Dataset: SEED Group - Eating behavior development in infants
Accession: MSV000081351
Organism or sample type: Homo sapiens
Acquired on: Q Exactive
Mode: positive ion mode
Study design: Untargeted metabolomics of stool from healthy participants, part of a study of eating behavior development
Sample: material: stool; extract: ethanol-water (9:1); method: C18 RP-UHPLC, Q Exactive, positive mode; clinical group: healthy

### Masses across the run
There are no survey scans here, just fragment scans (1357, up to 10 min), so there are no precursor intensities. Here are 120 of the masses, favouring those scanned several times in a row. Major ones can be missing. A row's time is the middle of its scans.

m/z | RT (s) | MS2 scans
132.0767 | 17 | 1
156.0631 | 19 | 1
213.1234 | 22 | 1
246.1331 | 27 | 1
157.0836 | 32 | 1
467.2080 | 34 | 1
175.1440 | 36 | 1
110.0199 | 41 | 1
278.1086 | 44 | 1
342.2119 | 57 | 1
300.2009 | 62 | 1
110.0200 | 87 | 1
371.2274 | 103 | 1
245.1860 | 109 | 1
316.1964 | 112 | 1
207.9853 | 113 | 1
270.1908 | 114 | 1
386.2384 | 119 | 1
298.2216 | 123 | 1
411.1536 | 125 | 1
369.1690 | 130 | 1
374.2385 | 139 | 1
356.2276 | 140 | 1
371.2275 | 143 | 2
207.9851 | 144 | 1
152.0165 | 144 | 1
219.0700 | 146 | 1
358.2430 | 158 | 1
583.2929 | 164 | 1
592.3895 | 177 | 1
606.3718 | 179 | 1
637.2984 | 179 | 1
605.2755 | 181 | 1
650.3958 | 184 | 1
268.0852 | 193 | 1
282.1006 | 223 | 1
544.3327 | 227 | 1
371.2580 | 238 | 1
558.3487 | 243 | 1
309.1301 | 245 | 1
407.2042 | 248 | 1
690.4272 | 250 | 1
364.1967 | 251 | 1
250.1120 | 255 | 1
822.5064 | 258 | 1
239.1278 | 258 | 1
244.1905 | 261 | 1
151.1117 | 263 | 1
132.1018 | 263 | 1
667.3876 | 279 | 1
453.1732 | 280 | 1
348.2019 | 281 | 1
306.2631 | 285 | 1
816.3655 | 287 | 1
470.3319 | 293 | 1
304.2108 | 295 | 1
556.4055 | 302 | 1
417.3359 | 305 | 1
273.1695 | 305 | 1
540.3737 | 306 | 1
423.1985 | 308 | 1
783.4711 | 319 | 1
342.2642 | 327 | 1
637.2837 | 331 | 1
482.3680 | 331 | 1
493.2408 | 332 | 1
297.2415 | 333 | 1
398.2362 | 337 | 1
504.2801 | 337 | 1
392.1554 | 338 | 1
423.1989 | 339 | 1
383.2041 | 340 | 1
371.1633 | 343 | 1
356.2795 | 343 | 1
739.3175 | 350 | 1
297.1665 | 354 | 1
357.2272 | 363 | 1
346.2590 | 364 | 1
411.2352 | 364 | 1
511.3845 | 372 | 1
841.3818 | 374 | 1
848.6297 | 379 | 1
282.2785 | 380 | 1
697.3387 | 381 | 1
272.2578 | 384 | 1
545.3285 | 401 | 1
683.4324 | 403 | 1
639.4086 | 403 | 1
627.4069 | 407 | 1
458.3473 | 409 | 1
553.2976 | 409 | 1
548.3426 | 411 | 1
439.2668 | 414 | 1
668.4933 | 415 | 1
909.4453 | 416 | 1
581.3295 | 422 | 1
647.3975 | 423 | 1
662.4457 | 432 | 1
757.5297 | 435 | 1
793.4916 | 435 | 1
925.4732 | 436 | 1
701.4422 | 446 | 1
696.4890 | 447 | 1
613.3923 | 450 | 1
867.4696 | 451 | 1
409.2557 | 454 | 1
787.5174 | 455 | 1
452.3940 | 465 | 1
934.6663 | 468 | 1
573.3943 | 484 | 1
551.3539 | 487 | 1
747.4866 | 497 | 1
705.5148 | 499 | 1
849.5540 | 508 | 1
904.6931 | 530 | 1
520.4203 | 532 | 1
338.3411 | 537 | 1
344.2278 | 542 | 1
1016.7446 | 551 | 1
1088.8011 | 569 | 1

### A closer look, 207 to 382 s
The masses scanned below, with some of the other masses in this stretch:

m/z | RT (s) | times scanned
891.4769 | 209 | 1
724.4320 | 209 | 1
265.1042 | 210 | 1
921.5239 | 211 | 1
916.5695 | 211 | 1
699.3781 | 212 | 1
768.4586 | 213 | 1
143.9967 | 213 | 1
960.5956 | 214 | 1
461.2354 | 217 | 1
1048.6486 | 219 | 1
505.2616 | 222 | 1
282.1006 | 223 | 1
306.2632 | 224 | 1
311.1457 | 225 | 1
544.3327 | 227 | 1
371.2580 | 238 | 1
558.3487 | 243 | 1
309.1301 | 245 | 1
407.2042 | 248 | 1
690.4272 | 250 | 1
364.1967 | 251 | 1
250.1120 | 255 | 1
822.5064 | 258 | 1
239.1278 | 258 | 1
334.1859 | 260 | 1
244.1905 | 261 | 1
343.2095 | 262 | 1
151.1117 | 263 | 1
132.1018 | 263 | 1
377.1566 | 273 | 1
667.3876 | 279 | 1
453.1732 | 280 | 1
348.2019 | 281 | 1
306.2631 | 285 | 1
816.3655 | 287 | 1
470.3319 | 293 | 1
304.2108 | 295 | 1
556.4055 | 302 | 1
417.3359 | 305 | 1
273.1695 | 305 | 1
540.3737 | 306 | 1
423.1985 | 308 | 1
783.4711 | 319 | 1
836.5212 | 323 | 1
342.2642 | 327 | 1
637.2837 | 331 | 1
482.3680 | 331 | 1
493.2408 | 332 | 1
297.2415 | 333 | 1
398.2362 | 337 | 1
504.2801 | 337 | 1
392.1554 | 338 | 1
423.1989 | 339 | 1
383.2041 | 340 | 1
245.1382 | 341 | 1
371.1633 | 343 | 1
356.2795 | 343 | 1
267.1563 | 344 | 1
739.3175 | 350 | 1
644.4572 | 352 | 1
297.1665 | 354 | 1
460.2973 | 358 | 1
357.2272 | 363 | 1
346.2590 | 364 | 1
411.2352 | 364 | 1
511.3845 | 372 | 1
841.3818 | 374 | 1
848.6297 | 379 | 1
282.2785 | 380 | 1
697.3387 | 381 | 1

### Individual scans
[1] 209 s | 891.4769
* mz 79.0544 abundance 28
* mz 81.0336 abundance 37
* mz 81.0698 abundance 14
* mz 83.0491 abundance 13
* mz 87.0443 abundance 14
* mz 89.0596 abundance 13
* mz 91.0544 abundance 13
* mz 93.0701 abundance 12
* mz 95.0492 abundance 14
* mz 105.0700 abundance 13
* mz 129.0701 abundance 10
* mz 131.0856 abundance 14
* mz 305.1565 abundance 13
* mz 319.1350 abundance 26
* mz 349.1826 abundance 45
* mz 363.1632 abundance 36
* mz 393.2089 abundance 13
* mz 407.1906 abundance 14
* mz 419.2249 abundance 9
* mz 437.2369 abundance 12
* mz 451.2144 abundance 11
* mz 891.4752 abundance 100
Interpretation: Fragments with one fitting formula: 131.0856 C10H11+, 87.0443 C4H7O2+, 81.0698 C6H9+, 81.0336 C5H5O+, 79.0544 C6H7+. No confident formula. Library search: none.

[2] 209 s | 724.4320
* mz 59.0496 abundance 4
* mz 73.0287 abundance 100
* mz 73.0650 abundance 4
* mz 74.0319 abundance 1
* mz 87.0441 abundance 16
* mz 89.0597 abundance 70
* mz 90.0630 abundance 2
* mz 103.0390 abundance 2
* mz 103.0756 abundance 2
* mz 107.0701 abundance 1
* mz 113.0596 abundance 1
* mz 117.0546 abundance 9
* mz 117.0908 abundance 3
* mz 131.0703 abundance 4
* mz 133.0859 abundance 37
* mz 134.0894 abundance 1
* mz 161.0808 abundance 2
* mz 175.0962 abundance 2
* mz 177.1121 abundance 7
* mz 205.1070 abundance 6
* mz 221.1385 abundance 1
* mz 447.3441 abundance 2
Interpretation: C31H66NO17+; most likely C31H62O17 as [M+NH4]+. No structure assigned. Class: Carboxylic acids and derivatives.
Chance of each structure for C31H62O17 [M+NH4]+: 0.15 O=C(O)CCOCCOCCOCCOCCOCCOCCOCCOCCOCCOCCOCCOCCOCCOCCO | 0.10 O=COCCOCCOCCOCCOCCOCCOCCOCCOCCOCCOCCOCCOCCOCCOCCO (in silico) | 0.08 COC(=O)COCCOCCOCCOCCOCCOCCOCCOCCOCCOCCOCCOCCOCCOCCO | 0.67 something else

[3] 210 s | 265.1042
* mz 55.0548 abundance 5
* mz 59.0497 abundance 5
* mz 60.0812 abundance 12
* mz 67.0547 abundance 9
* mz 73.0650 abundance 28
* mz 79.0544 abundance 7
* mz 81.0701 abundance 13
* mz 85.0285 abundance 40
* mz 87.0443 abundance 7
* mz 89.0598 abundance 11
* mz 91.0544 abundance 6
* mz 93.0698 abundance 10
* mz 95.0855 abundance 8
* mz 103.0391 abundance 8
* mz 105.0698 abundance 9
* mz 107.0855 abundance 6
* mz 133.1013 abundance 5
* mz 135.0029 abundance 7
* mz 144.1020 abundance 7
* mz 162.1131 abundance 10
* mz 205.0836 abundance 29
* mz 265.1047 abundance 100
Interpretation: Precursor loses C2H4O2 to 205.0836. Fragments: 205.0836 C10H14NaO3+, 85.0285 C4H5O2+, 81.0701 C6H9+, 73.0650 C4H9O+. Ion formula probably C12H18NaO5+.

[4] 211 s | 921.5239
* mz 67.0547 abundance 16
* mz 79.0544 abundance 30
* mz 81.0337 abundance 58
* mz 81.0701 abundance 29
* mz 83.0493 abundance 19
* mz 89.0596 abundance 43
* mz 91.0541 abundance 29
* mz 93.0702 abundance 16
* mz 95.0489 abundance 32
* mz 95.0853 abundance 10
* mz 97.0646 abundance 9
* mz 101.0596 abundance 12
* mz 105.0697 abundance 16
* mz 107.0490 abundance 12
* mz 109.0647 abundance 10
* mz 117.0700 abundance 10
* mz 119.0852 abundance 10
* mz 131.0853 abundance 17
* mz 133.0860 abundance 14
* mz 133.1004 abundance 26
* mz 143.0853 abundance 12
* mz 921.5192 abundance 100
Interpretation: [M+Na]+ of C40H82O21; best candidate, uncertain: OCCOCCOCCOCCOCCOCCOCCOCCOCCOCCOCCOCCOCCOCCOCCOCCOCCOCCOCCOCCO. A better scan would help confirm this.
Chance of each structure for C40H82O21 [M+Na]+: 0.60 OCCOCCOCCOCCOCCOCCOCCOCCOCCOCCOCCOCCOCCOCCOCCOCCOCCOCCOCCOCCO | 0.40 something else

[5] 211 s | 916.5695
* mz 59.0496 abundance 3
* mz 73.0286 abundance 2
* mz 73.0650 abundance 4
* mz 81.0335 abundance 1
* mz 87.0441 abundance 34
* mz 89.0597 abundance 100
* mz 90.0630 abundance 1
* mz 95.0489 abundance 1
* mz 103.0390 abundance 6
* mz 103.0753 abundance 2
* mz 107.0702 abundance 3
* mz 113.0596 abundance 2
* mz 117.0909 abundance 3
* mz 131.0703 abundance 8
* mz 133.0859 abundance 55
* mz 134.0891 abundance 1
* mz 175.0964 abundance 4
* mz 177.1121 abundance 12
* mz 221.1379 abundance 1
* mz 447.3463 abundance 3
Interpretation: Comes out with scan 4, and together they fit one molecule, C40H82O21, as [M+Na]+ there and [M+NH4]+ here. Fragments: 177.1121 C8H17O4+, 131.0703 C6H11O3+, 103.0390 C4H7O3+, 89.0597 C4H9O2+, 87.0441 C4H7O2+. Likely OCCOCCOCCOCCOCCOCCOCCOCCOCCOCCOCCOCCOCCOCCOCCOCCOCCOCCOCCOCCO (C40H82O21, [M+NH4]+). Class: Organooxygen compounds.
Chance of each structure for C40H82O21 [M+NH4]+: 0.77 OCCOCCOCCOCCOCCOCCOCCOCCOCCOCCOCCOCCOCCOCCOCCOCCOCCOCCOCCOCCO | 0.23 something else

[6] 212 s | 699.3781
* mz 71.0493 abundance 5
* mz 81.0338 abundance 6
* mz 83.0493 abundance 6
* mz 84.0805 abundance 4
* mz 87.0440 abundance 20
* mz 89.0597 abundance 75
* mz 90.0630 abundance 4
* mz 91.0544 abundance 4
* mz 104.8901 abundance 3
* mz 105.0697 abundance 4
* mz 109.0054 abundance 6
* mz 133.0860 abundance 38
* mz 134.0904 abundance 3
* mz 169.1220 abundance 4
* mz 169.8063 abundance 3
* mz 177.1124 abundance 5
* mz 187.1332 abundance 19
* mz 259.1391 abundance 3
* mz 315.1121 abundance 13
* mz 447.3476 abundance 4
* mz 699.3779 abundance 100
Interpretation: Ion formula probably C30H60NaO16+. This ion alone may not settle the call.

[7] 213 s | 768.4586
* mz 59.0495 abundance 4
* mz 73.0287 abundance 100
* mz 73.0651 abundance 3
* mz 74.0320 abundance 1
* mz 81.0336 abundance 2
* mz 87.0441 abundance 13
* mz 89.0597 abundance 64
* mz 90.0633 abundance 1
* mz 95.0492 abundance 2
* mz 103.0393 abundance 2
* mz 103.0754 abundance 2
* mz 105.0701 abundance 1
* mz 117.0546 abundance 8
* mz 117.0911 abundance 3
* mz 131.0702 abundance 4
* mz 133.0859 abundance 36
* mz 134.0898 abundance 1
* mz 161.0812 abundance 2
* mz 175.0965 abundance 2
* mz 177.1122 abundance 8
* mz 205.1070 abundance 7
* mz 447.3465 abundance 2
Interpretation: Fragments: 89.0597 C4H9O2+, 73.0287 C3H5O2+. C33H70NO18+; most likely C33H66O18 as [M+NH4]+. No structure assigned.
Chance of each structure for C33H66O18 [M+NH4]+: 0.20 O=C(O)CCOCCOCCOCCOCCOCCOCCOCCOCCOCCOCCOCCOCCOCCOCCOCCO | 0.11 COC(=O)COCCOCCOCCOCCOCCOCCOCCOCCOCCOCCOCCOCCOCCOCCOCCO | 0.09 O=COCCOCCOCCOCCOCCOCCOCCOCCOCCOCCOCCOCCOCCOCCOCCOCCO (in silico) | 0.60 something else

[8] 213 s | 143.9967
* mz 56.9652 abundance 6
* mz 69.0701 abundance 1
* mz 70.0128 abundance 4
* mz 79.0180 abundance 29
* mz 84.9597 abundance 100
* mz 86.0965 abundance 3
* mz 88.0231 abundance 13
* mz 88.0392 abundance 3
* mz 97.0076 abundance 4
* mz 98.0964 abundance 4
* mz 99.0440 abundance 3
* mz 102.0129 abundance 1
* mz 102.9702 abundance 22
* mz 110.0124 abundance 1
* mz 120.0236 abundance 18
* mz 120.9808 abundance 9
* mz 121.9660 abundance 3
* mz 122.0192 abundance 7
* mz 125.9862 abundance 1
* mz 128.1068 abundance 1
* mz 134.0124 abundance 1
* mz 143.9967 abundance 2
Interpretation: Reads as inorganic or metal-containing ion. A better scan would help confirm this.

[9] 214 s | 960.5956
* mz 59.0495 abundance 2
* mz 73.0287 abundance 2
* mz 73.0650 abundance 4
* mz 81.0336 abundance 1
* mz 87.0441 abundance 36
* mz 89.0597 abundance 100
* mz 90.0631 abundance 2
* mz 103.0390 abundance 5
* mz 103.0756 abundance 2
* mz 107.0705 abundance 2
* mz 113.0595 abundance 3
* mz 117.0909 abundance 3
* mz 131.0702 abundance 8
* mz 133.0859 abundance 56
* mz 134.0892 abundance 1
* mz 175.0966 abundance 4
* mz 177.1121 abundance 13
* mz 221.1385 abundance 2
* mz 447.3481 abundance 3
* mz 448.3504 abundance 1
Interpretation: Likely OCCOCCOCCOCCOCCOCCOCCOCCOCCOCCOCCOCCOCCOCCOCCOCCOCCOCCOCCOCCOCCO (C42H86O22, [M+NH4]+). Class: Organooxygen compounds.
Chance of each structure for C42H86O22 [M+NH4]+: 0.77 OCCOCCOCCOCCOCCOCCOCCOCCOCCOCCOCCOCCOCCOCCOCCOCCOCCOCCOCCOCCOCCO | 0.23 something else

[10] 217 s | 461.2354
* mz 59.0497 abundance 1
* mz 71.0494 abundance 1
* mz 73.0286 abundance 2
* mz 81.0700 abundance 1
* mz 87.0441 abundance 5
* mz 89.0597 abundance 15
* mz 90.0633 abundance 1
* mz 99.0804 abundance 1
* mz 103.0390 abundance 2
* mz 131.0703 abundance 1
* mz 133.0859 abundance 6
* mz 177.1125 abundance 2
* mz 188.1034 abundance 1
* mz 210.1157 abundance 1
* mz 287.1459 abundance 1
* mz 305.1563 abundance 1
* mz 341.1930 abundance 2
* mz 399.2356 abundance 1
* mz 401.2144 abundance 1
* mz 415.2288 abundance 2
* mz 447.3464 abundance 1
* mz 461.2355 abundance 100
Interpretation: C20H38NaO10+; most likely C20H38O10 as [M+Na]+. No structure assigned. This ion alone may not settle the call.

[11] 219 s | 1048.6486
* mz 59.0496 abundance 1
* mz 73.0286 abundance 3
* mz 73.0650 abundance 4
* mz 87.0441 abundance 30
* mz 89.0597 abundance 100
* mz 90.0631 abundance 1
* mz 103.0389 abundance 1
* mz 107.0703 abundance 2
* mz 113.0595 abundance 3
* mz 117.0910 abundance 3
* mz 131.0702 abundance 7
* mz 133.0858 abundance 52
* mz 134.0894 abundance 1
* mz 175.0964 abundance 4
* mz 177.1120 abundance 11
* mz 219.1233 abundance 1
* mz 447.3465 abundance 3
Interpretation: Assigned product ions: 177.1120 C8H17O4+, 89.0597 C4H9O2+, 87.0441 C4H7O2+. [M+NH4]+ of C46H94O24; best candidate, uncertain: OCCOCCOCCOCCOCCOCCOCCOCCOCCOCCOCCOCCOCCOCCOCCOCCOCCOCCOCCOCCOCCOCCOCCO.
Chance of each structure for C46H94O24 [M+NH4]+: 0.67 OCCOCCOCCOCCOCCOCCOCCOCCOCCOCCOCCOCCOCCOCCOCCOCCOCCOCCOCCOCCOCCOCCOCCO | 0.33 something else

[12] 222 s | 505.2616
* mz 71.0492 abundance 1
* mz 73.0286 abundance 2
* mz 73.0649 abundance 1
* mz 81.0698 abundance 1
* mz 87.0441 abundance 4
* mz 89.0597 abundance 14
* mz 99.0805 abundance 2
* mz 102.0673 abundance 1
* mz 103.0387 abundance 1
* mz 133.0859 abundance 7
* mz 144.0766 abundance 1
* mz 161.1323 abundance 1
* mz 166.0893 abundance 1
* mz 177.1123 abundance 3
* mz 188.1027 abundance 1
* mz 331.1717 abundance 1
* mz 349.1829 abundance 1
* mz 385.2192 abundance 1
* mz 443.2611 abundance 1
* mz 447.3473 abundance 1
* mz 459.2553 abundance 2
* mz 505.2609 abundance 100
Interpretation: Precursor loses CH2O2 to 459.2553. C22H42NaO11+; most likely C22H42O11 as [M+Na]+. No structure assigned. This ion alone may not settle the call.

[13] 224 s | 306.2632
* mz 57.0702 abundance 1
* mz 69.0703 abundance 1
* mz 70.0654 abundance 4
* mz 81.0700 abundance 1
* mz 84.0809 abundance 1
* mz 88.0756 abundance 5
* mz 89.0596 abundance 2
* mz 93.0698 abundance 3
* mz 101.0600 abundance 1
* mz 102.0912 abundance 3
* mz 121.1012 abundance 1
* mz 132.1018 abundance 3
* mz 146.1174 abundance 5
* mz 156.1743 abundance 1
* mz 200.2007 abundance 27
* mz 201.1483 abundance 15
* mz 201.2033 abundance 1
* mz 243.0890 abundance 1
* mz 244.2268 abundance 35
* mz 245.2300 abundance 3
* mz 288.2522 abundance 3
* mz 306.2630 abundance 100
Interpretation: [M+H]+ of C16H35NO4; best candidate, uncertain: 2-[2-[2-(2-hydroxyethoxy)ethyl-octylamino]ethoxy]ethanol, CCCCCCCCN(CCOCCO)CCOCCO.
Chance of each structure for C16H35NO4 [M+H]+: 0.56 2-[2-[2-(2-hydroxyethoxy)ethyl-octylamino]ethoxy]ethanol, CCCCCCCCN(CCOCCO)CCOCCO | 0.44 something else

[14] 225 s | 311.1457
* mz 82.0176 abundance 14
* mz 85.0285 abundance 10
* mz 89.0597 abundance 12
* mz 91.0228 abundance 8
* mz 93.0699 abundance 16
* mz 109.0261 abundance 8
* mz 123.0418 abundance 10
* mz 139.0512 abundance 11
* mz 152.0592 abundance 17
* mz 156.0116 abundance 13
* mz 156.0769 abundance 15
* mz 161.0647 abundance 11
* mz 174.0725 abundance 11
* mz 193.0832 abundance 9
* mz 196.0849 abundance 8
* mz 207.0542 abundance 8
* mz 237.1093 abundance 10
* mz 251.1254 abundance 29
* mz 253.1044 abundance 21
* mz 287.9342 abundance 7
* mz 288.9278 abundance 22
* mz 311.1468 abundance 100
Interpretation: Precursor loses C2H4O2 to 251.1254. Ion formula probably C14H24NaO6+. A better scan would help confirm this.

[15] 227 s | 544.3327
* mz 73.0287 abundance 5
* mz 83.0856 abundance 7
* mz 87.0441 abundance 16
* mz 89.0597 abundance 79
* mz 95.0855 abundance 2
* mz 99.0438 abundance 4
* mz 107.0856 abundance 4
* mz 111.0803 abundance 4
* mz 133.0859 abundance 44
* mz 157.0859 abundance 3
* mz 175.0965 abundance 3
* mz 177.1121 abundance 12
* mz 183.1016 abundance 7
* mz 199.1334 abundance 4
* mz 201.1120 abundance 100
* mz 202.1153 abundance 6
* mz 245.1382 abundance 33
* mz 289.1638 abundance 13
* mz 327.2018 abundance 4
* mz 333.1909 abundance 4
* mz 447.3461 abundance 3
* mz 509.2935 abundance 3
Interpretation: [M+NH4]+ of C24H46O12; best candidate, uncertain: O=C(CCCCCCC(=O)OCCOCCOCCOCCO)OCCOCCOCCOCCO. Class: Fatty Acyls.
Chance of each structure for C24H46O12 [M+NH4]+: 0.60 O=C(CCCCCCC(=O)OCCOCCOCCOCCO)OCCOCCOCCOCCO | 0.40 something else

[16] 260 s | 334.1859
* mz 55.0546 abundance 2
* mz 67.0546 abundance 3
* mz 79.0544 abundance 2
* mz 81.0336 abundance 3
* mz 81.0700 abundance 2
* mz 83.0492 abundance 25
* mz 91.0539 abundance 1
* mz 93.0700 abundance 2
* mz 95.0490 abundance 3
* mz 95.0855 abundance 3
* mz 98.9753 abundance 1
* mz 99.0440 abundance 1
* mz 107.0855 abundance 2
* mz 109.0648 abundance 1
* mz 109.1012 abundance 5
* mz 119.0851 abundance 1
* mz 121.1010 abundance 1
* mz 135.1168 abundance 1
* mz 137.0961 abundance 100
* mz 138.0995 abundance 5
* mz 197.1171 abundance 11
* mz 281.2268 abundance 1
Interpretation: C15H28NO7+; most likely C15H24O7 as [M+NH4]+. No structure assigned.
Chance of each structure for C15H24O7 [M+NH4]+: 0.12 (3,4-diacetyloxy-6-propan-2-yloxan-2-yl)methyl acetate, CC(=O)OCC1OC(C(C)C)CC(OC(C)=O)C1OC(C)=O | 0.10 CC(=O)OC1OC(C(C)C)C(C)C(OC(C)=O)C1OC(C)=O | 0.07 CC(=O)OC1C(C)OC(C(C)C)C(OC(C)=O)C1OC(C)=O | 0.05 [(3R,4S,5S,6S)-4,5-diacetyloxy-6-butyloxan-3-yl] acetate, CCCCC1OCC(OC(C)=O)C(OC(C)=O)C1OC(C)=O | 0.66 something else

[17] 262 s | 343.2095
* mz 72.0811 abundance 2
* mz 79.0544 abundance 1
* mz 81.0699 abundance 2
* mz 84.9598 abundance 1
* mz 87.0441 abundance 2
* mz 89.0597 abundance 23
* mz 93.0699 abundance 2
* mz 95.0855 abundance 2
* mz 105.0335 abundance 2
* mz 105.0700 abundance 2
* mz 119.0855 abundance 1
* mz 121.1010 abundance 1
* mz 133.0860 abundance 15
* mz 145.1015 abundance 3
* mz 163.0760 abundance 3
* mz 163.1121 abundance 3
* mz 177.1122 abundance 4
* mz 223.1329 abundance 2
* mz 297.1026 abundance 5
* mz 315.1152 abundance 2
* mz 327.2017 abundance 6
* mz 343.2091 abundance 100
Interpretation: Fragments with one fitting formula: 163.1121 C11H15O+, 145.1015 C11H13+, 89.0597 C4H9O2+, 87.0441 C4H7O2+, 81.0699 C6H9+. Possible markers: 89.0597 (polyethylene glycol unit). No confident formula. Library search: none.

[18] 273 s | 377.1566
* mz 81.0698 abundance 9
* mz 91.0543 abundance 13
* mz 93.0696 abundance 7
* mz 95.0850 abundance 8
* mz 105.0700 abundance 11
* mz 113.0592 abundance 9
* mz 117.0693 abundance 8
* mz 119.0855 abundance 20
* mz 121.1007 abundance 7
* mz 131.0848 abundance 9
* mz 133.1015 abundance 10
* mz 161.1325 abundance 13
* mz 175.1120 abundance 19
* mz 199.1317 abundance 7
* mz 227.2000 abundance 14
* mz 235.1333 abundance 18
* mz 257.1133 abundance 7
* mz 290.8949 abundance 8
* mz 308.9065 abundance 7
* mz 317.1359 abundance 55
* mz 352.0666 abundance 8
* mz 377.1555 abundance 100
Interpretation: Assigned ions: 317.1359 C16H22NaO5+, 235.1333 C14H19O3+, 175.1120 C12H15O+, 161.1325 C12H17+, 119.0855 C9H11+, 91.0543 C7H7+. C18H26NaO7+; most likely C18H26O7 as [M+Na]+. No structure assigned.
Chance of each structure for C18H26O7 [M+Na]+: 0.33 CC(=O)OCC(OC(C)=O)C(OC(C)=O)C1CC(C)=C(C)CC1C=O | 0.03 COC(=O)C=CCCCCC1C(OC(C)=O)CC(OC(C)=O)C1C=O | 0.03 COC(=O)CC=C(C)C(C)C1C=CC(OC(C)=O)C(COC(C)=O)O1 | 0.61 something else

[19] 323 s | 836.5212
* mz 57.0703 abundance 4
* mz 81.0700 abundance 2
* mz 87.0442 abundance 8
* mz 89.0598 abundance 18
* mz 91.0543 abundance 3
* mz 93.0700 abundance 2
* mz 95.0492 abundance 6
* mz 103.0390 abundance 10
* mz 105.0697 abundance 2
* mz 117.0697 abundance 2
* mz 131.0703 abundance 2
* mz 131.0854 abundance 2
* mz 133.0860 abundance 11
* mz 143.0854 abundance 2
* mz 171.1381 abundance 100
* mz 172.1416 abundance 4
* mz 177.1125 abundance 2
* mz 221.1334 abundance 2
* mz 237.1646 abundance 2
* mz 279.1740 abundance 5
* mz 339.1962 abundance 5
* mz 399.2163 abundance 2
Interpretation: C38H78NO18+; most likely C38H74O18 as [M+NH4]+. No structure assigned. Class: Carboxylic acids and derivatives.
Chance of each structure for C38H74O18 [M+NH4]+: 0.09 CCCCCCCC(=O)OCCOCCOCCOCCOCCOCCOCCOCCOCCOCCOCCOCCOCCOCCOCC(=O)O (in silico) | 0.04 CC(C)(C)OC(=O)COCCOCCOCCOCCOCCOCCOCCOCCOCCOCCOCCOCCOCCOCC(=O)OC(C)(C)C | 0.03 CCCCC(CC)C(=O)OCCOCCOCCOCCOCCOCCOCCOCCOCCOCCOCCOCCOCCOCCOCC(=O)O (in silico) | 0.84 something else

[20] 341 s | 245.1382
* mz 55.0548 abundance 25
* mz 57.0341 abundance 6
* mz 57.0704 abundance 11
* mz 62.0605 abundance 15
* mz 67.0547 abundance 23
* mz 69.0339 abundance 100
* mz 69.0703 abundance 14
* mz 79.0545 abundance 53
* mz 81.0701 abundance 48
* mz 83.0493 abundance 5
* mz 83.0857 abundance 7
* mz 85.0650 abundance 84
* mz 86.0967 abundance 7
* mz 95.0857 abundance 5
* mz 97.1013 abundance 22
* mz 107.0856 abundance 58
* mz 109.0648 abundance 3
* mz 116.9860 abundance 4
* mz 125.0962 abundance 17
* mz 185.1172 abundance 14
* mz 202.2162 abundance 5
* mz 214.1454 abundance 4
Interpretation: Assigned ions: 85.0650 C5H9O+, 69.0339 C4H5O+. C12H21O5+; most likely C12H20O5 as [M+H]+. No structure assigned.

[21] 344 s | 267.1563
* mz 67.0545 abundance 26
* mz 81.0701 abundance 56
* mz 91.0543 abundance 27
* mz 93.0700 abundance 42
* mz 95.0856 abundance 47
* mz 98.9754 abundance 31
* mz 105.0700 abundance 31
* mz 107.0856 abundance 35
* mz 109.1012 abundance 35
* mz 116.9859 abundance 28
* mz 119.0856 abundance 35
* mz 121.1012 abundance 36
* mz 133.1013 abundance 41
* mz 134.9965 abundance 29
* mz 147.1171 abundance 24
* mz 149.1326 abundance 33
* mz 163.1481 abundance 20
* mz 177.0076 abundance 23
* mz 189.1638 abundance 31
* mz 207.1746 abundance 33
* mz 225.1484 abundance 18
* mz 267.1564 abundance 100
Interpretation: Composition C13H24NaO4+; not identified further. This ion alone may not settle the call.

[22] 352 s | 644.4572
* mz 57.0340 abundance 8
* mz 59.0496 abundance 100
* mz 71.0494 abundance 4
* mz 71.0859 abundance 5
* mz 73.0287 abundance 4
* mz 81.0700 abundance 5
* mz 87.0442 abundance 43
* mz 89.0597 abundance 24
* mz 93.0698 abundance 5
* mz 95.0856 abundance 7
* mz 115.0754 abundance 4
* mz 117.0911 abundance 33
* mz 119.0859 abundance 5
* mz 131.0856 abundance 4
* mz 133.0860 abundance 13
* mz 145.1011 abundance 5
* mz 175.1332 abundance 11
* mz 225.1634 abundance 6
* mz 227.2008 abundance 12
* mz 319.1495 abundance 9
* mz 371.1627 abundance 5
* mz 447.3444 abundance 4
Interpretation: C31H66NO12+; most likely C31H62O12 as [M+NH4]+. No structure assigned.

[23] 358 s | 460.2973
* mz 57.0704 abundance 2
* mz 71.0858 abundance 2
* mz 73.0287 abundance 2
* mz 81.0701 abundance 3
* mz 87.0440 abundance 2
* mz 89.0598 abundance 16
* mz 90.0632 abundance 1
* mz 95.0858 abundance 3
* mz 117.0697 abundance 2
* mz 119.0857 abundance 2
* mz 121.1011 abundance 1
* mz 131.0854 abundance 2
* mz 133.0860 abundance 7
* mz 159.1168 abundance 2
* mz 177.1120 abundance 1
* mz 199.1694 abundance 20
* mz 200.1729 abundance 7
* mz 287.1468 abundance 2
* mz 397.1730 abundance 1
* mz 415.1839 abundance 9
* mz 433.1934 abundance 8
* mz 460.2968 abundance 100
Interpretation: Fragments with one fitting formula: 159.1168 C12H15+, 95.0858 C7H11+, 89.0598 C4H9O2+, 81.0701 C6H9+, 73.0287 C3H5O2+. Possible markers: 89.0598 (polyethylene glycol unit). No confident formula. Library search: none.

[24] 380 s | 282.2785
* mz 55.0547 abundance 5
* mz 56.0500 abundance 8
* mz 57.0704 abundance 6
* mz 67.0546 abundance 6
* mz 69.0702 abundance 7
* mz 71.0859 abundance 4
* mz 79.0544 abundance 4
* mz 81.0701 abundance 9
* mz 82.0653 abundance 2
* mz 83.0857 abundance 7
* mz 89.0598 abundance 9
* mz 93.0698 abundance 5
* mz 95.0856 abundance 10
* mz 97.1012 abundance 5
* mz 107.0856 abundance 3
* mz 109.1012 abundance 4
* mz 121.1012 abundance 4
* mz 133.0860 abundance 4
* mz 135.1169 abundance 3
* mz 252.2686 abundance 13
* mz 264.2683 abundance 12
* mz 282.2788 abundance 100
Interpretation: Fragments: 264.2683 C18H34N+, 252.2686 C17H34N+, 95.0856 C7H11+, 81.0701 C6H9+, 69.0702 C5H9+, 56.0500 C3H6N+. Composition C18H36NO+; not identified further.

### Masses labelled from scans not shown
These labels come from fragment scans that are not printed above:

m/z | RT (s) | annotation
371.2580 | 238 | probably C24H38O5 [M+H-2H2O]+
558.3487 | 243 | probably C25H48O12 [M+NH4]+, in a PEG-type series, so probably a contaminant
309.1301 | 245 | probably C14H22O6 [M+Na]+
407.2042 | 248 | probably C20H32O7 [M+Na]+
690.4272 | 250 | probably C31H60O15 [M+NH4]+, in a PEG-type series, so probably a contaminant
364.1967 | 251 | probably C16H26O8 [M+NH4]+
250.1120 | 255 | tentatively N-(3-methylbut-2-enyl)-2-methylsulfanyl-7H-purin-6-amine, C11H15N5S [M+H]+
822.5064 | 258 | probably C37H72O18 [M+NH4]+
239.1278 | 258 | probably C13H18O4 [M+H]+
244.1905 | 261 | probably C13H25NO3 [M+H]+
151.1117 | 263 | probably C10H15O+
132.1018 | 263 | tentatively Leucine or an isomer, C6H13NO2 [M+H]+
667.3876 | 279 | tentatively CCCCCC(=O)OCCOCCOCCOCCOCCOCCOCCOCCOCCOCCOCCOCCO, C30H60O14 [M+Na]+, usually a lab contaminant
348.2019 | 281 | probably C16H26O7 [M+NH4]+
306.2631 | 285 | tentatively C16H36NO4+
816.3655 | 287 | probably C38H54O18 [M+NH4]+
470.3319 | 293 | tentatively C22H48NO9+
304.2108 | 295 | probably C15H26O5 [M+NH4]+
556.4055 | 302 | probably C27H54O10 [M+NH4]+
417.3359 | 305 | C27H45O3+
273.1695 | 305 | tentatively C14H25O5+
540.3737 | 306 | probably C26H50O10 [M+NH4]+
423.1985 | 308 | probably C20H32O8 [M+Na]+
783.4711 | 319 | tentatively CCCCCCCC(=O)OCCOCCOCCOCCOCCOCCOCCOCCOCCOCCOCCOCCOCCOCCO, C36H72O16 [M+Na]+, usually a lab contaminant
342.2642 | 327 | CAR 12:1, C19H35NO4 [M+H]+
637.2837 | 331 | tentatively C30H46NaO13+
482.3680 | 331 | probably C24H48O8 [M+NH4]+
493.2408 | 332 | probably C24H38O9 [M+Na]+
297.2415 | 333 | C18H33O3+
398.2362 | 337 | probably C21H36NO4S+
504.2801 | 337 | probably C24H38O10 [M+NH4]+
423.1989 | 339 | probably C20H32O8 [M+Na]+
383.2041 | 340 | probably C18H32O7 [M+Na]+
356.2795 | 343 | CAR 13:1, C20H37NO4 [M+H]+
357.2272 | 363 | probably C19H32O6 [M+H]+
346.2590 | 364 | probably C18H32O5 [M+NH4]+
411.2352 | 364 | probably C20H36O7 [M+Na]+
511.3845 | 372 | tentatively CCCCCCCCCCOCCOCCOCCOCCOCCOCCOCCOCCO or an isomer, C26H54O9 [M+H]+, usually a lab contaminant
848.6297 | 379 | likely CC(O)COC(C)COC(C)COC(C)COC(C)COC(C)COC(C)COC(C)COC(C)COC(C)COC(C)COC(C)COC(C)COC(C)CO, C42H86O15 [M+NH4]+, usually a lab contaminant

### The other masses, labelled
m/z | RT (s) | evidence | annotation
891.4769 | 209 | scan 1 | unassigned
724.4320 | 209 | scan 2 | probably C31H62O17 [M+NH4]+
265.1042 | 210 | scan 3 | tentatively C12H18NaO5+
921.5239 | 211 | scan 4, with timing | probably [M+Na]+ of the molecule that gives 916.5695 (C40H82O21), usually a lab contaminant
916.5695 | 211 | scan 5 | likely OCCOCCOCCOCCOCCOCCOCCOCCOCCOCCOCCOCCOCCOCCOCCOCCOCCOCCOCCOCCO, C40H82O21 [M+NH4]+, usually a lab contaminant
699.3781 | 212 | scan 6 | tentatively C30H60NaO16+
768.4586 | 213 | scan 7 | probably C33H66O18 [M+NH4]+
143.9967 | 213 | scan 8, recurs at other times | probably an inorganic or metal-containing ion (perhaps background, or a peak's tail)
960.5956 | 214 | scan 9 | likely OCCOCCOCCOCCOCCOCCOCCOCCOCCOCCOCCOCCOCCOCCOCCOCCOCCOCCOCCOCCOCCO, C42H86O22 [M+NH4]+, usually a lab contaminant
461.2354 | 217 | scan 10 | probably C20H38O10 [M+Na]+
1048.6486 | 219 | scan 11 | tentatively OCCOCCOCCOCCOCCOCCOCCOCCOCCOCCOCCOCCOCCOCCOCCOCCOCCOCCOCCOCCOCCOCCOCCO, C46H94O24 [M+NH4]+, usually a lab contaminant
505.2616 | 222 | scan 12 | probably C22H42O11 [M+Na]+
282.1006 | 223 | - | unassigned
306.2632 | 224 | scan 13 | tentatively 2-[2-[2-(2-hydroxyethoxy)ethyl-octylamino]ethoxy]ethanol, C16H35NO4 [M+H]+, usually a lab contaminant
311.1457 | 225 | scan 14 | tentatively C14H24NaO6+
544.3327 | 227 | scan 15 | tentatively O=C(CCCCCCC(=O)OCCOCCOCCOCCO)OCCOCCOCCOCCO, C24H46O12 [M+NH4]+, usually a lab contaminant
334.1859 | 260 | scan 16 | probably C15H24O7 [M+NH4]+
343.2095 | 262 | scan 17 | unassigned
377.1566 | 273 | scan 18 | probably C18H26O7 [M+Na]+
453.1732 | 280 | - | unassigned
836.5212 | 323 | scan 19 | probably C38H74O18 [M+NH4]+
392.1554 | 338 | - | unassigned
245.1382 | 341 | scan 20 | probably C12H20O5 [M+H]+
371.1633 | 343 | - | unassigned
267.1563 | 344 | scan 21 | probably C13H24NaO4+
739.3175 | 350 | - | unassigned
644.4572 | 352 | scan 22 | probably C31H62O12 [M+NH4]+
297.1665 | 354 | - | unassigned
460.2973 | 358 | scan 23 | unassigned
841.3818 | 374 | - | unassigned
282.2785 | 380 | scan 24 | C18H36NO+
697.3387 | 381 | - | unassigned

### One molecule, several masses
- At 211 s, 2 masses probably come from one molecule, likely OCCOCCOCCOCCOCCOCCOCCOCCOCCOCCOCCOCCOCCOCCOCCOCCOCCOCCOCCOCCO (C40H82O21), usually a lab contaminant: 916.5695 [M+NH4]+ and 921.5239 [M+Na]+.